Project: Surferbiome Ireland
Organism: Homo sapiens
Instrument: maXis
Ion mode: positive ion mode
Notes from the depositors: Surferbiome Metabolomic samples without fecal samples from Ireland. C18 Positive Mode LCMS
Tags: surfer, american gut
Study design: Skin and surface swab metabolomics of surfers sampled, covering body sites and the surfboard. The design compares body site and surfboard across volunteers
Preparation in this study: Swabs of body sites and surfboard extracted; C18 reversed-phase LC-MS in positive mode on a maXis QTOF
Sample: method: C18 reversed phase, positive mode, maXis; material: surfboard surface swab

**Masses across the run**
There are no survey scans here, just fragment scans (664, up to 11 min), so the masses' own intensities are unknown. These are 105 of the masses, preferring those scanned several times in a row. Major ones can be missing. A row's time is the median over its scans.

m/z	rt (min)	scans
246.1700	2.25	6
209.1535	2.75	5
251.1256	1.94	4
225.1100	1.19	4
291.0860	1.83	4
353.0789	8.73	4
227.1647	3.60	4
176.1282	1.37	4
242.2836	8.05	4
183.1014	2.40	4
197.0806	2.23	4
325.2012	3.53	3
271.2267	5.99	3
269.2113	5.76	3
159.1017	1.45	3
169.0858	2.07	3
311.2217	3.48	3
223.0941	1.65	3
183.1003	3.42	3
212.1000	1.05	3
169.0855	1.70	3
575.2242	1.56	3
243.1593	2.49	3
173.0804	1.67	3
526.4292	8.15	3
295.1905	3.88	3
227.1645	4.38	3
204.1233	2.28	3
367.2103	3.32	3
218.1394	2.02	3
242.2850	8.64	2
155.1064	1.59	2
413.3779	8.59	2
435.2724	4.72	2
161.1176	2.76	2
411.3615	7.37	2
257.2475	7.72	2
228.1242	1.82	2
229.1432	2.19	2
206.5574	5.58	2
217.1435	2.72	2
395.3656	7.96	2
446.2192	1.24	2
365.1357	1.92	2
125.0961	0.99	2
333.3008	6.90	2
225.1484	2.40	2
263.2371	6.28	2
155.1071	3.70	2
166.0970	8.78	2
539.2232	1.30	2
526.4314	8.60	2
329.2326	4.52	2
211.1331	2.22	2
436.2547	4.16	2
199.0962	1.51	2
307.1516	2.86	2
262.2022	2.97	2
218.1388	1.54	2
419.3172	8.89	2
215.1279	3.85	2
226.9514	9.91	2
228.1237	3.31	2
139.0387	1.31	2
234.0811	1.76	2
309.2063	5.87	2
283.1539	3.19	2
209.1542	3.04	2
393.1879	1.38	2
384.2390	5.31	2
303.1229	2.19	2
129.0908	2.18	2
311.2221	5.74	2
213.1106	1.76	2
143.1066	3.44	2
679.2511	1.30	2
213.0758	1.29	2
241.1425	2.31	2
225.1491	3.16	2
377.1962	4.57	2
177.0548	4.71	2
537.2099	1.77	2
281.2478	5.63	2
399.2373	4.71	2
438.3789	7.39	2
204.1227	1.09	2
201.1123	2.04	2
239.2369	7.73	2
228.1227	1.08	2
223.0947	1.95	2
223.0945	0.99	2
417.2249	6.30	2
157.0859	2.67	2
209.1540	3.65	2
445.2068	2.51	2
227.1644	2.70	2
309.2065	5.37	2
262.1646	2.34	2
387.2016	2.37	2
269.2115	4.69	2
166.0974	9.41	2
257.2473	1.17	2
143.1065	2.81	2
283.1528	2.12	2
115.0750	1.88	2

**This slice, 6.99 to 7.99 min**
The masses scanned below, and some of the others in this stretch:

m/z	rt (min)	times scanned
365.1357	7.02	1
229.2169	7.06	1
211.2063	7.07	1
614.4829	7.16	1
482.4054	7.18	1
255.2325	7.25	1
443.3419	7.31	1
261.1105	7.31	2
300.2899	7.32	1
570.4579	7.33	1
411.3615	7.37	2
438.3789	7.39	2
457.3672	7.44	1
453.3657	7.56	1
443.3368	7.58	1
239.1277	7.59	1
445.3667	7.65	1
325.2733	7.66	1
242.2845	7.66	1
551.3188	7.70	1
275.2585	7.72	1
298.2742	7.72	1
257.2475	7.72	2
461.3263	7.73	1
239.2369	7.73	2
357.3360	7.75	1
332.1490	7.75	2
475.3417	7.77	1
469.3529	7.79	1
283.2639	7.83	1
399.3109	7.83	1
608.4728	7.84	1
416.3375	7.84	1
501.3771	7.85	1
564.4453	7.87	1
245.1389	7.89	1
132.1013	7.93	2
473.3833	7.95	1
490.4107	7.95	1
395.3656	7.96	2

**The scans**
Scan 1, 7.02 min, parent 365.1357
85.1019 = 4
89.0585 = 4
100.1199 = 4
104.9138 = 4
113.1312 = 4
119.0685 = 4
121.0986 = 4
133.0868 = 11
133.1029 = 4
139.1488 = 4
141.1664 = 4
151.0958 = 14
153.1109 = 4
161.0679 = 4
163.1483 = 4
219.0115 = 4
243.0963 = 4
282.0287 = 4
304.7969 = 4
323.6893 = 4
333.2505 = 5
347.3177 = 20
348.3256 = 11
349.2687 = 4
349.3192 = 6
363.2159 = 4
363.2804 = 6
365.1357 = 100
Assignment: Best ion formula, uncertain: C20H22NaO5+. Another ion of the same compound would help confirm this.

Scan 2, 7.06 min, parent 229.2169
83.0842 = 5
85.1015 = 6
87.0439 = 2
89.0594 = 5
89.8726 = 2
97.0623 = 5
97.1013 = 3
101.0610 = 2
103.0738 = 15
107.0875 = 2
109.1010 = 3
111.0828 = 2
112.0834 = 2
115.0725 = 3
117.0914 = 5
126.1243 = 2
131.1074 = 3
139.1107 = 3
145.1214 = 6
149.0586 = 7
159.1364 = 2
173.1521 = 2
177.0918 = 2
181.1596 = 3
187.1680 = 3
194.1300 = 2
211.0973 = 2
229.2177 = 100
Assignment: Composition C14H29O2+; not identified further. A better scan would help confirm this.

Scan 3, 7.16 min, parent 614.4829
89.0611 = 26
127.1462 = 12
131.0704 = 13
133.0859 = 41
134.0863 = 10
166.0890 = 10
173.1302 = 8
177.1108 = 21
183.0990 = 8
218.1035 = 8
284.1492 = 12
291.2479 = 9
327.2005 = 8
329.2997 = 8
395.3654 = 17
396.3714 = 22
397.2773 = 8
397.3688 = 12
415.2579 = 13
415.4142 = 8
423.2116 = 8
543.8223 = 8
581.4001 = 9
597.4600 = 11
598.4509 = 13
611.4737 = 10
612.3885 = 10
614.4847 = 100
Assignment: Best ion formula, uncertain: C31H68NO10+.

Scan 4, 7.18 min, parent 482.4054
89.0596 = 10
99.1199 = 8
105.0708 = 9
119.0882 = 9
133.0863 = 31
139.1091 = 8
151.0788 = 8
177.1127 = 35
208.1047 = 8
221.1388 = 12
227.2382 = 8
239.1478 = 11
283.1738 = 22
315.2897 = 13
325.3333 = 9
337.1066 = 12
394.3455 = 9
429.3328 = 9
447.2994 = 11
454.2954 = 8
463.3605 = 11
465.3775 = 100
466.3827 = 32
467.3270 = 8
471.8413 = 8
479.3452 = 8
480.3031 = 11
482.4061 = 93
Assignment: Best ion formula, uncertain: C25H56NO7+. This spectrum alone may not be enough to confirm it. Estimated probability 0.71.
Peak formulas, by exact mass: 482.4061 = C25H56NO7+ (precursor); 465.3775 = C25H53O7+ loss of NH3; 283.1738 = C12H27O7+; 239.1478 = C10H23O6+; 227.2382 = C15H31O+; 105.0708 = C8H9+
Structure candidates for C25H52O7 [M+NH4]+, most likely first: CCCCCCCCCCCCCOCCOCCOCCOCCOCCOCCO, p=16%; CCCCCCCCCCCC(C)OCCOCCOCCOCCOCCOCCO (in silico), p=3%; not listed, p=81%

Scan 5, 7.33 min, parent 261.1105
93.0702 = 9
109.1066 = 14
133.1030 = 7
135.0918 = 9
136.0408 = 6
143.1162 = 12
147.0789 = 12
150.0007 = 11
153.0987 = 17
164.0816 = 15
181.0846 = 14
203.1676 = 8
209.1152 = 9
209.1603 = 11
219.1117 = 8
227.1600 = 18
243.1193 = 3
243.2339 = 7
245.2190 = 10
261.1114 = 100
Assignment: Best ion formula, uncertain: C13H18NaO4+. Another ion of the same compound would help confirm this.

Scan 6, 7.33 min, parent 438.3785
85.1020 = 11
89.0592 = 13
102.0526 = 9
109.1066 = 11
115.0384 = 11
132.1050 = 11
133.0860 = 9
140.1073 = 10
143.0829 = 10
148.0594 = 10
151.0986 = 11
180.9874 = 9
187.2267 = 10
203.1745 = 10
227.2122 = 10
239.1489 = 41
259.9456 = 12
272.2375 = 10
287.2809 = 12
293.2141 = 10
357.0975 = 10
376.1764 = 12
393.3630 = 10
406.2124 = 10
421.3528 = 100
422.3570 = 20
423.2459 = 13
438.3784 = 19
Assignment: Mass differences fit NH3 to 421.3528. Low-mass fragments fit 140.1073 C8H14NO+, 115.0384 C5H7O3+, 89.0592 C4H9O2+, 85.1020 C6H13+.

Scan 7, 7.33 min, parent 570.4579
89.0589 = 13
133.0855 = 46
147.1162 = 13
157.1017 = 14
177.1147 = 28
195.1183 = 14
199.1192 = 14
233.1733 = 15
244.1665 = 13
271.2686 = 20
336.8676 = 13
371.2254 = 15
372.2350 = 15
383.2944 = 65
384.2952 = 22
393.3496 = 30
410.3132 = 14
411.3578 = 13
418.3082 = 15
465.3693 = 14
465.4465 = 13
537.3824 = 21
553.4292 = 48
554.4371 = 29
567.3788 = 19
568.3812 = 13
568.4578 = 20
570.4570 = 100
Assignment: Best ion formula, uncertain: C29H64NO9+. This spectrum alone may not be enough to confirm it.

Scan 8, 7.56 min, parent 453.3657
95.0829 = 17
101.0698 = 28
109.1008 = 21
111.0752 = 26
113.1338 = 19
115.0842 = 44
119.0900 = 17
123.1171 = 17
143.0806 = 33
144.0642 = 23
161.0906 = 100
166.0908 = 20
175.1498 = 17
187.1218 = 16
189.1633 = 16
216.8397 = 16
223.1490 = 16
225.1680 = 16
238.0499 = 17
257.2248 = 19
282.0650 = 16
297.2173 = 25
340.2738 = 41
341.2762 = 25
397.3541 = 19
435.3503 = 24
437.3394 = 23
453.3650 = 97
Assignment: Low-mass fragments fit 123.1171 C9H15+, 109.1008 C8H13+.

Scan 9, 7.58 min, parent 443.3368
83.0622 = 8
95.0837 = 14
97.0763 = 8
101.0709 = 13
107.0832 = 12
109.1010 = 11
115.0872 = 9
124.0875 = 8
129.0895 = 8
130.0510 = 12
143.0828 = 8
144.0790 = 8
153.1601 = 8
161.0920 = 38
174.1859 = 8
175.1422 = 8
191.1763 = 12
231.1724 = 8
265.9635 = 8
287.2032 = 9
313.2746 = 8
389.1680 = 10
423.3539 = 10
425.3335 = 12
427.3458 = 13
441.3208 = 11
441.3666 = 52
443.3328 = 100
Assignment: Low-mass fragments fit 174.1859 C10H24NO+, 161.0920 C6H13N2O3+, 115.0872 C5H11N2O+, 109.1010 C8H13+, 101.0709 C4H9N2O+, 97.0763 C5H9N2+.

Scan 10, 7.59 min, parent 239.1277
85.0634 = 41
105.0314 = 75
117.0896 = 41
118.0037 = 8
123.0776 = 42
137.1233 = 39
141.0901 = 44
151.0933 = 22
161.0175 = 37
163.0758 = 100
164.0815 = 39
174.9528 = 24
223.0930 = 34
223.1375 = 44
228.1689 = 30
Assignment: Best ion formula, uncertain: C13H19O4+. Much of the strong signal is not assigned to this ion.

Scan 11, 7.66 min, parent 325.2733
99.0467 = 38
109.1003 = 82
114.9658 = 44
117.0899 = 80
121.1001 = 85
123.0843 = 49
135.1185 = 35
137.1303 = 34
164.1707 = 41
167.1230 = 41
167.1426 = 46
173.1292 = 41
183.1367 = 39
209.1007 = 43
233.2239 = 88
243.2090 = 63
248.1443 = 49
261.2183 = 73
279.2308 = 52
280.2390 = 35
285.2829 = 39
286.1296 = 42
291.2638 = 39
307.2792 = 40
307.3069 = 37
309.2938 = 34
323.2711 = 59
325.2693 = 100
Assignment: Best ion formula, uncertain: C20H37O3+. Much of the strong signal is not assigned to this ion.

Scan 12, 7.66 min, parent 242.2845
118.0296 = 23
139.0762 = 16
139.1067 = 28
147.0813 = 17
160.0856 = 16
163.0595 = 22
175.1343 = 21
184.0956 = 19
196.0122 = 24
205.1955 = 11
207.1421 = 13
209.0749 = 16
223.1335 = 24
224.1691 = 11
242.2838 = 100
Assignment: Best ion formula, uncertain: C16H36N+. Much of the strong signal is not assigned to this ion.

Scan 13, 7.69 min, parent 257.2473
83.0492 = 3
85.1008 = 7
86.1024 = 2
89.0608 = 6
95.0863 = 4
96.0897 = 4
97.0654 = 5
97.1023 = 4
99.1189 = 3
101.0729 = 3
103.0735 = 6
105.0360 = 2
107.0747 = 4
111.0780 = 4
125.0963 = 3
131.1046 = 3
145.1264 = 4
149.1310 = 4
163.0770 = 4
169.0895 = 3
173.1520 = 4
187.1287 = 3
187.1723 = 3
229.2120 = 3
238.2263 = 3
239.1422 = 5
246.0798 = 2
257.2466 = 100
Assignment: Composition C16H33O2+; not identified further.

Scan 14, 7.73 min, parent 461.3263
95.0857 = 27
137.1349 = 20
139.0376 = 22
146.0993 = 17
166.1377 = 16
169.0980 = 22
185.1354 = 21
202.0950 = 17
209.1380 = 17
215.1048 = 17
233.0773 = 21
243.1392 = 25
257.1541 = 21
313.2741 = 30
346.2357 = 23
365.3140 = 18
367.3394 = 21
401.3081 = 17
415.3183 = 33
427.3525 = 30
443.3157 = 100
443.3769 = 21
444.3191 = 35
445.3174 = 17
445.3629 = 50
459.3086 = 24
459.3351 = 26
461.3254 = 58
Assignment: Best ion formula, uncertain: C28H45O5+.

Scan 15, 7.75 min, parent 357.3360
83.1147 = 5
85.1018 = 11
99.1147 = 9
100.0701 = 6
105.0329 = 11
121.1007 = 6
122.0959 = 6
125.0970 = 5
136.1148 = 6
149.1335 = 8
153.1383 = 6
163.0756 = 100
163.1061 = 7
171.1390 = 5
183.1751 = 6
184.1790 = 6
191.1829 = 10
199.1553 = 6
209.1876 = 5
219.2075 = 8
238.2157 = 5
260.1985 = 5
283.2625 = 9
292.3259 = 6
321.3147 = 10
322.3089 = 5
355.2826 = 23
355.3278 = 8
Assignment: Best ion formula, uncertain: C22H45O3+.

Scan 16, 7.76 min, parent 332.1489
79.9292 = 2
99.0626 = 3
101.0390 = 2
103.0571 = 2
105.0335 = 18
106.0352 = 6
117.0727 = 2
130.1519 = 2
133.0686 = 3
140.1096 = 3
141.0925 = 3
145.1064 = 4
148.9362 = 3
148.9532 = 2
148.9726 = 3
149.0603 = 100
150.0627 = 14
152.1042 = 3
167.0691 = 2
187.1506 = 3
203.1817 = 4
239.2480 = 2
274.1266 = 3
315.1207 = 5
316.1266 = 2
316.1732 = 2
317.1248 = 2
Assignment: Tentatively Diethylene glycol dibenzoate, O=C(OCCOCCOC(=O)c1ccccc1)c1ccccc1 or a related isomer (C18H18O5, [M+NH4]+). Estimated probability 0.53.
Peak formulas, by exact mass: 315.1207 = C18H19O5+ loss of NH3; 149.0603 = C9H9O2+; 105.0335 = C7H5O+
Structure candidates for C18H18O5 [M+NH4]+, most likely first: Diethylene glycol dibenzoate, O=C(OCCOCCOC(=O)c1ccccc1)c1ccccc1, p=27%; not listed, p=73%

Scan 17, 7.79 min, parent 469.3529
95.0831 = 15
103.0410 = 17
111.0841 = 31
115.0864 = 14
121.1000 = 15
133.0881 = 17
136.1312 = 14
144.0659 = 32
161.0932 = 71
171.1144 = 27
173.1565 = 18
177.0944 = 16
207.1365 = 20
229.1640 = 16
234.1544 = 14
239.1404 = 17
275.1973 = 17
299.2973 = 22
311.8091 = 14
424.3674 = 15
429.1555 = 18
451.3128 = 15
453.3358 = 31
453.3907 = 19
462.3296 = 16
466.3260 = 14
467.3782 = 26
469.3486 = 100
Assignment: Low-mass fragments fit 144.0659 C6H10NO3+, 115.0864 C5H11N2O+.

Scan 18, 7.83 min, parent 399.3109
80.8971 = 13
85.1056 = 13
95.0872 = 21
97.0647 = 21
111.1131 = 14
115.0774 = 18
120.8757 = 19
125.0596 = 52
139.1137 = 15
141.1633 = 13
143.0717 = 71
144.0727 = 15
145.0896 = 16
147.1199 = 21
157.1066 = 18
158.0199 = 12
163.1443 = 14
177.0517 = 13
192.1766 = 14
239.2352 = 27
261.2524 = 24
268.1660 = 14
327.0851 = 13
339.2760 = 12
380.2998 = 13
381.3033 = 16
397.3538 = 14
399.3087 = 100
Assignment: Best ion formula, uncertain: C23H43O5+. Much of the strong signal is not assigned to this ion.

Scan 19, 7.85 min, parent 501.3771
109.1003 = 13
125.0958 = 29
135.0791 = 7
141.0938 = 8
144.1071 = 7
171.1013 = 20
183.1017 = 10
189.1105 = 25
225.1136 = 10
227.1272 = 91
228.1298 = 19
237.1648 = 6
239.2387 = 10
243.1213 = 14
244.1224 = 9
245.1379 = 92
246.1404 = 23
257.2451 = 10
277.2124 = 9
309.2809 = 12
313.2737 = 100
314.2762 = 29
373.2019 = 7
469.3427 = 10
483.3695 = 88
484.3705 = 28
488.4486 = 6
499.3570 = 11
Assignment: Best ion formula, uncertain: C28H53O7+.
Peak formulas, by exact mass: 483.3695 = C28H51O6+ loss of H2O; 313.2737 = C19H37O3+; 245.1379 = C12H21O5+; 243.1213 = C12H19O5+; 237.1648 = C18H21+; 227.1272 = C12H19O4+; 225.1136 = C12H17O4+; 183.1017 = C10H15O3+; 171.1013 = C9H15O3+; 125.0958 = C8H13O+; 109.1003 = C8H13+

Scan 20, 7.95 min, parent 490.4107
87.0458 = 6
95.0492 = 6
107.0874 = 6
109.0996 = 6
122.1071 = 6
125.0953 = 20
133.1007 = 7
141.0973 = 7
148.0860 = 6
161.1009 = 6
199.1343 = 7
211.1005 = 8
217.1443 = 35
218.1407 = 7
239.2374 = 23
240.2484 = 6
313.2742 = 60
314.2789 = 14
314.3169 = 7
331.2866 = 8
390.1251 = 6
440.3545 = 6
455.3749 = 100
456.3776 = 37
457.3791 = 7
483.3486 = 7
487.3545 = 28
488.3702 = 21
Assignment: Best ion formula, uncertain: C27H56NO6+.
Peak formulas, by exact mass: 455.3749 = C27H51O5+ loss of H2O + NH3; 313.2742 = C19H37O3+; 239.2374 = C16H31O+; 217.1443 = C11H21O4+; 133.1007 = C10H13+; 125.0953 = C8H13O+; 95.0492 = C6H7O+

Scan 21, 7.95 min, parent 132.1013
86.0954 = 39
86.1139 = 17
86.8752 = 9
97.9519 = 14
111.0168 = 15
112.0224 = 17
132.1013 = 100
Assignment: Composition C6H14NO2+; not identified further. A better scan would help confirm this.

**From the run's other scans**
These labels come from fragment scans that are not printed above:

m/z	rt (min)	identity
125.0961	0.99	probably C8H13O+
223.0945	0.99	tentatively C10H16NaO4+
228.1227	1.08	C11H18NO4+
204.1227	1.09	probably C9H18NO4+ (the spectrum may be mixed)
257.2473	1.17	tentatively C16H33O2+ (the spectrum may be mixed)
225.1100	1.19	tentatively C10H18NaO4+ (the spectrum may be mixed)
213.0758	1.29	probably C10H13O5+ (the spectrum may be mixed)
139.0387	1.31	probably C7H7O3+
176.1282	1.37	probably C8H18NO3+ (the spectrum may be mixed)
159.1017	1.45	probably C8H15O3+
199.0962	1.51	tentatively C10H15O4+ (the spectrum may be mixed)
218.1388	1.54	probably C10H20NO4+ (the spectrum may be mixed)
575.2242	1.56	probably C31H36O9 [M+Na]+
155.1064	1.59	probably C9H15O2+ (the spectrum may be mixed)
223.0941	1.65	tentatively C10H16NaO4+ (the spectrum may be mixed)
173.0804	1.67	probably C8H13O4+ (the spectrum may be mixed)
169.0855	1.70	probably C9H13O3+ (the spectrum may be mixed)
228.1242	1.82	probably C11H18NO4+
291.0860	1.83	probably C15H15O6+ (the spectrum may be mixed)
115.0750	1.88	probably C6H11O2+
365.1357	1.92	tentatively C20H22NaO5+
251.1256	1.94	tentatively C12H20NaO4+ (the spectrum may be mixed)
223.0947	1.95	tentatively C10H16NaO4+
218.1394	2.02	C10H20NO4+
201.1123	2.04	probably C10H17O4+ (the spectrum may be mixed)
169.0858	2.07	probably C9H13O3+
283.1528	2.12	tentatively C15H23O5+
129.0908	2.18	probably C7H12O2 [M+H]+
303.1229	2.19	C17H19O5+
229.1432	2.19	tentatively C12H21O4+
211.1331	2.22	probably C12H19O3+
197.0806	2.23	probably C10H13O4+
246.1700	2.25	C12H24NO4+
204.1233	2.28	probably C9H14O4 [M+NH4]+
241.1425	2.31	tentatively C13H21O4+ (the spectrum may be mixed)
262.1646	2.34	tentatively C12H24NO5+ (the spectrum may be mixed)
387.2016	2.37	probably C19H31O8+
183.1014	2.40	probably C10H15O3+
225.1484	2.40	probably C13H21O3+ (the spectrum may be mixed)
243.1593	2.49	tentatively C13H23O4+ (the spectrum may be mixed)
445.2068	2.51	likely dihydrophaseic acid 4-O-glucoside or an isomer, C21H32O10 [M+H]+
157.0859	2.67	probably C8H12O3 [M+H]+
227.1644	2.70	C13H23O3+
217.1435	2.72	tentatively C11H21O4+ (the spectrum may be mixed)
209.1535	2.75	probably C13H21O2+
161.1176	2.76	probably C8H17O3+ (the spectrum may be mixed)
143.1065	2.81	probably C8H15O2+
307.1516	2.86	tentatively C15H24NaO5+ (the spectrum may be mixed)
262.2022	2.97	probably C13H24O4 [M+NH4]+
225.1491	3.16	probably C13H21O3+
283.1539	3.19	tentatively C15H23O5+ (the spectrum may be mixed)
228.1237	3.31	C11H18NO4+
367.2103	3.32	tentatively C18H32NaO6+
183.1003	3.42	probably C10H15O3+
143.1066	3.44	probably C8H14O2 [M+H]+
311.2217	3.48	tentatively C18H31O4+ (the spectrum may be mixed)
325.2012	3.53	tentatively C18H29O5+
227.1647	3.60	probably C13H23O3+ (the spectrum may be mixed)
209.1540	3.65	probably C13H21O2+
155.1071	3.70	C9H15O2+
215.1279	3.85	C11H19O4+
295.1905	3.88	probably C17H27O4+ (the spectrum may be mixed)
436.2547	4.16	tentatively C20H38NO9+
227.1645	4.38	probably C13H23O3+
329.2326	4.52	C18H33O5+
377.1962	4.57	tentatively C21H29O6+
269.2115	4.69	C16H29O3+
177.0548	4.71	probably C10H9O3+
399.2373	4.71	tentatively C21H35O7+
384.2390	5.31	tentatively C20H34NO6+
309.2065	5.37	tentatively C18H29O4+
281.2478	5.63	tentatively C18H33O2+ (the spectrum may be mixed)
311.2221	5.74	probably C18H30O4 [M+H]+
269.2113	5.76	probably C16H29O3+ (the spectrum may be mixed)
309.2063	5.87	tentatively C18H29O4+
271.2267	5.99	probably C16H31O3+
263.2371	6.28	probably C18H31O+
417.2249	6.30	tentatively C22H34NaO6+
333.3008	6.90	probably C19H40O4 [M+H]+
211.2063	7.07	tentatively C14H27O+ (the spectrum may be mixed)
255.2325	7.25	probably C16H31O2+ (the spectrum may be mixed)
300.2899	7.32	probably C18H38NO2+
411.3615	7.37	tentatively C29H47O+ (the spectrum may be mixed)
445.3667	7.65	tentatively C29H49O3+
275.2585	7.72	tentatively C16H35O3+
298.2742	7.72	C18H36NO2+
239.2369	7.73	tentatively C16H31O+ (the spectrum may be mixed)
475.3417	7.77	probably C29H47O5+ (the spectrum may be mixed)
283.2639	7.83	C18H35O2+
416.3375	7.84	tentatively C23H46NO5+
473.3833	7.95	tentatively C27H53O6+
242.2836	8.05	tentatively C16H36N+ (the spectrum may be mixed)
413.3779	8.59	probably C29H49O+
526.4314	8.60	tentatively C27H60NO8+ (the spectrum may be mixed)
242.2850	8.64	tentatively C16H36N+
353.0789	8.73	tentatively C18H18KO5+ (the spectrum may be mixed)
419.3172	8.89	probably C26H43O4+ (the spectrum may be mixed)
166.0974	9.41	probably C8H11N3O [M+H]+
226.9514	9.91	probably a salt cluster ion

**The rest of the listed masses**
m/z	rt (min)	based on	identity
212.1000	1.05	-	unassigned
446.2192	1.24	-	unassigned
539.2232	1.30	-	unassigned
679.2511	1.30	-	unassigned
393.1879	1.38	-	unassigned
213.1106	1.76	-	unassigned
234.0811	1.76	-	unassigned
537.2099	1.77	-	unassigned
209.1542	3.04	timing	probably [M+H-2H2O]+ of the molecule that gives 262.2022 (C13H24O4)
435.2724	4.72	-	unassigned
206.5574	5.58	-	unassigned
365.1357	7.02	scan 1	tentatively C20H22NaO5+
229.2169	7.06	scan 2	probably C14H29O2+
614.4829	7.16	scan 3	tentatively C31H68NO10+
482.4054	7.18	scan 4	tentatively C25H56NO7+
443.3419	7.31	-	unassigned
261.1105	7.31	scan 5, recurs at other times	tentatively C13H18NaO4+ (perhaps background, or a peak's tail)
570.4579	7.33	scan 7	tentatively C29H64NO9+
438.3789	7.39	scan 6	unassigned
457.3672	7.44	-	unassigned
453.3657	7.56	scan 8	unassigned
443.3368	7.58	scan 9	unassigned
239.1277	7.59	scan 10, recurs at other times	tentatively C13H19O4+ (the spectrum may be mixed) (perhaps background, or a peak's tail)
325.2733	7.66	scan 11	tentatively C20H37O3+ (the spectrum may be mixed)
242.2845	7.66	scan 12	tentatively C16H36N+ (the spectrum may be mixed)
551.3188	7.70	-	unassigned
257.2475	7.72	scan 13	probably C16H33O2+
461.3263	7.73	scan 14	tentatively C28H45O5+
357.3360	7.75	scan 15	tentatively C22H45O3+
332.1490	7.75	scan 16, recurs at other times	tentatively Diethylene glycol dibenzoate or an isomer, C18H18O5 [M+NH4]+, usually a lab contaminant (perhaps background, or a peak's tail)
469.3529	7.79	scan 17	unassigned
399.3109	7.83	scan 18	tentatively C23H43O5+ (the spectrum may be mixed)
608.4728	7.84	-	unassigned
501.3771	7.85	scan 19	tentatively C28H53O7+
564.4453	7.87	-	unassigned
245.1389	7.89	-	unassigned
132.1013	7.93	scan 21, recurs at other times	probably C6H14NO2+ (perhaps background, or a peak's tail)
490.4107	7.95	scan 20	tentatively C27H56NO6+
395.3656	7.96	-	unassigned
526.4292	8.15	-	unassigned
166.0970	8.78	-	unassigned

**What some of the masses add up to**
- At 2.97 min, 2 masses probably come from one molecule, C13H24O4: 262.2022 [M+NH4]+ and 209.1542 [M+H-2H2O]+.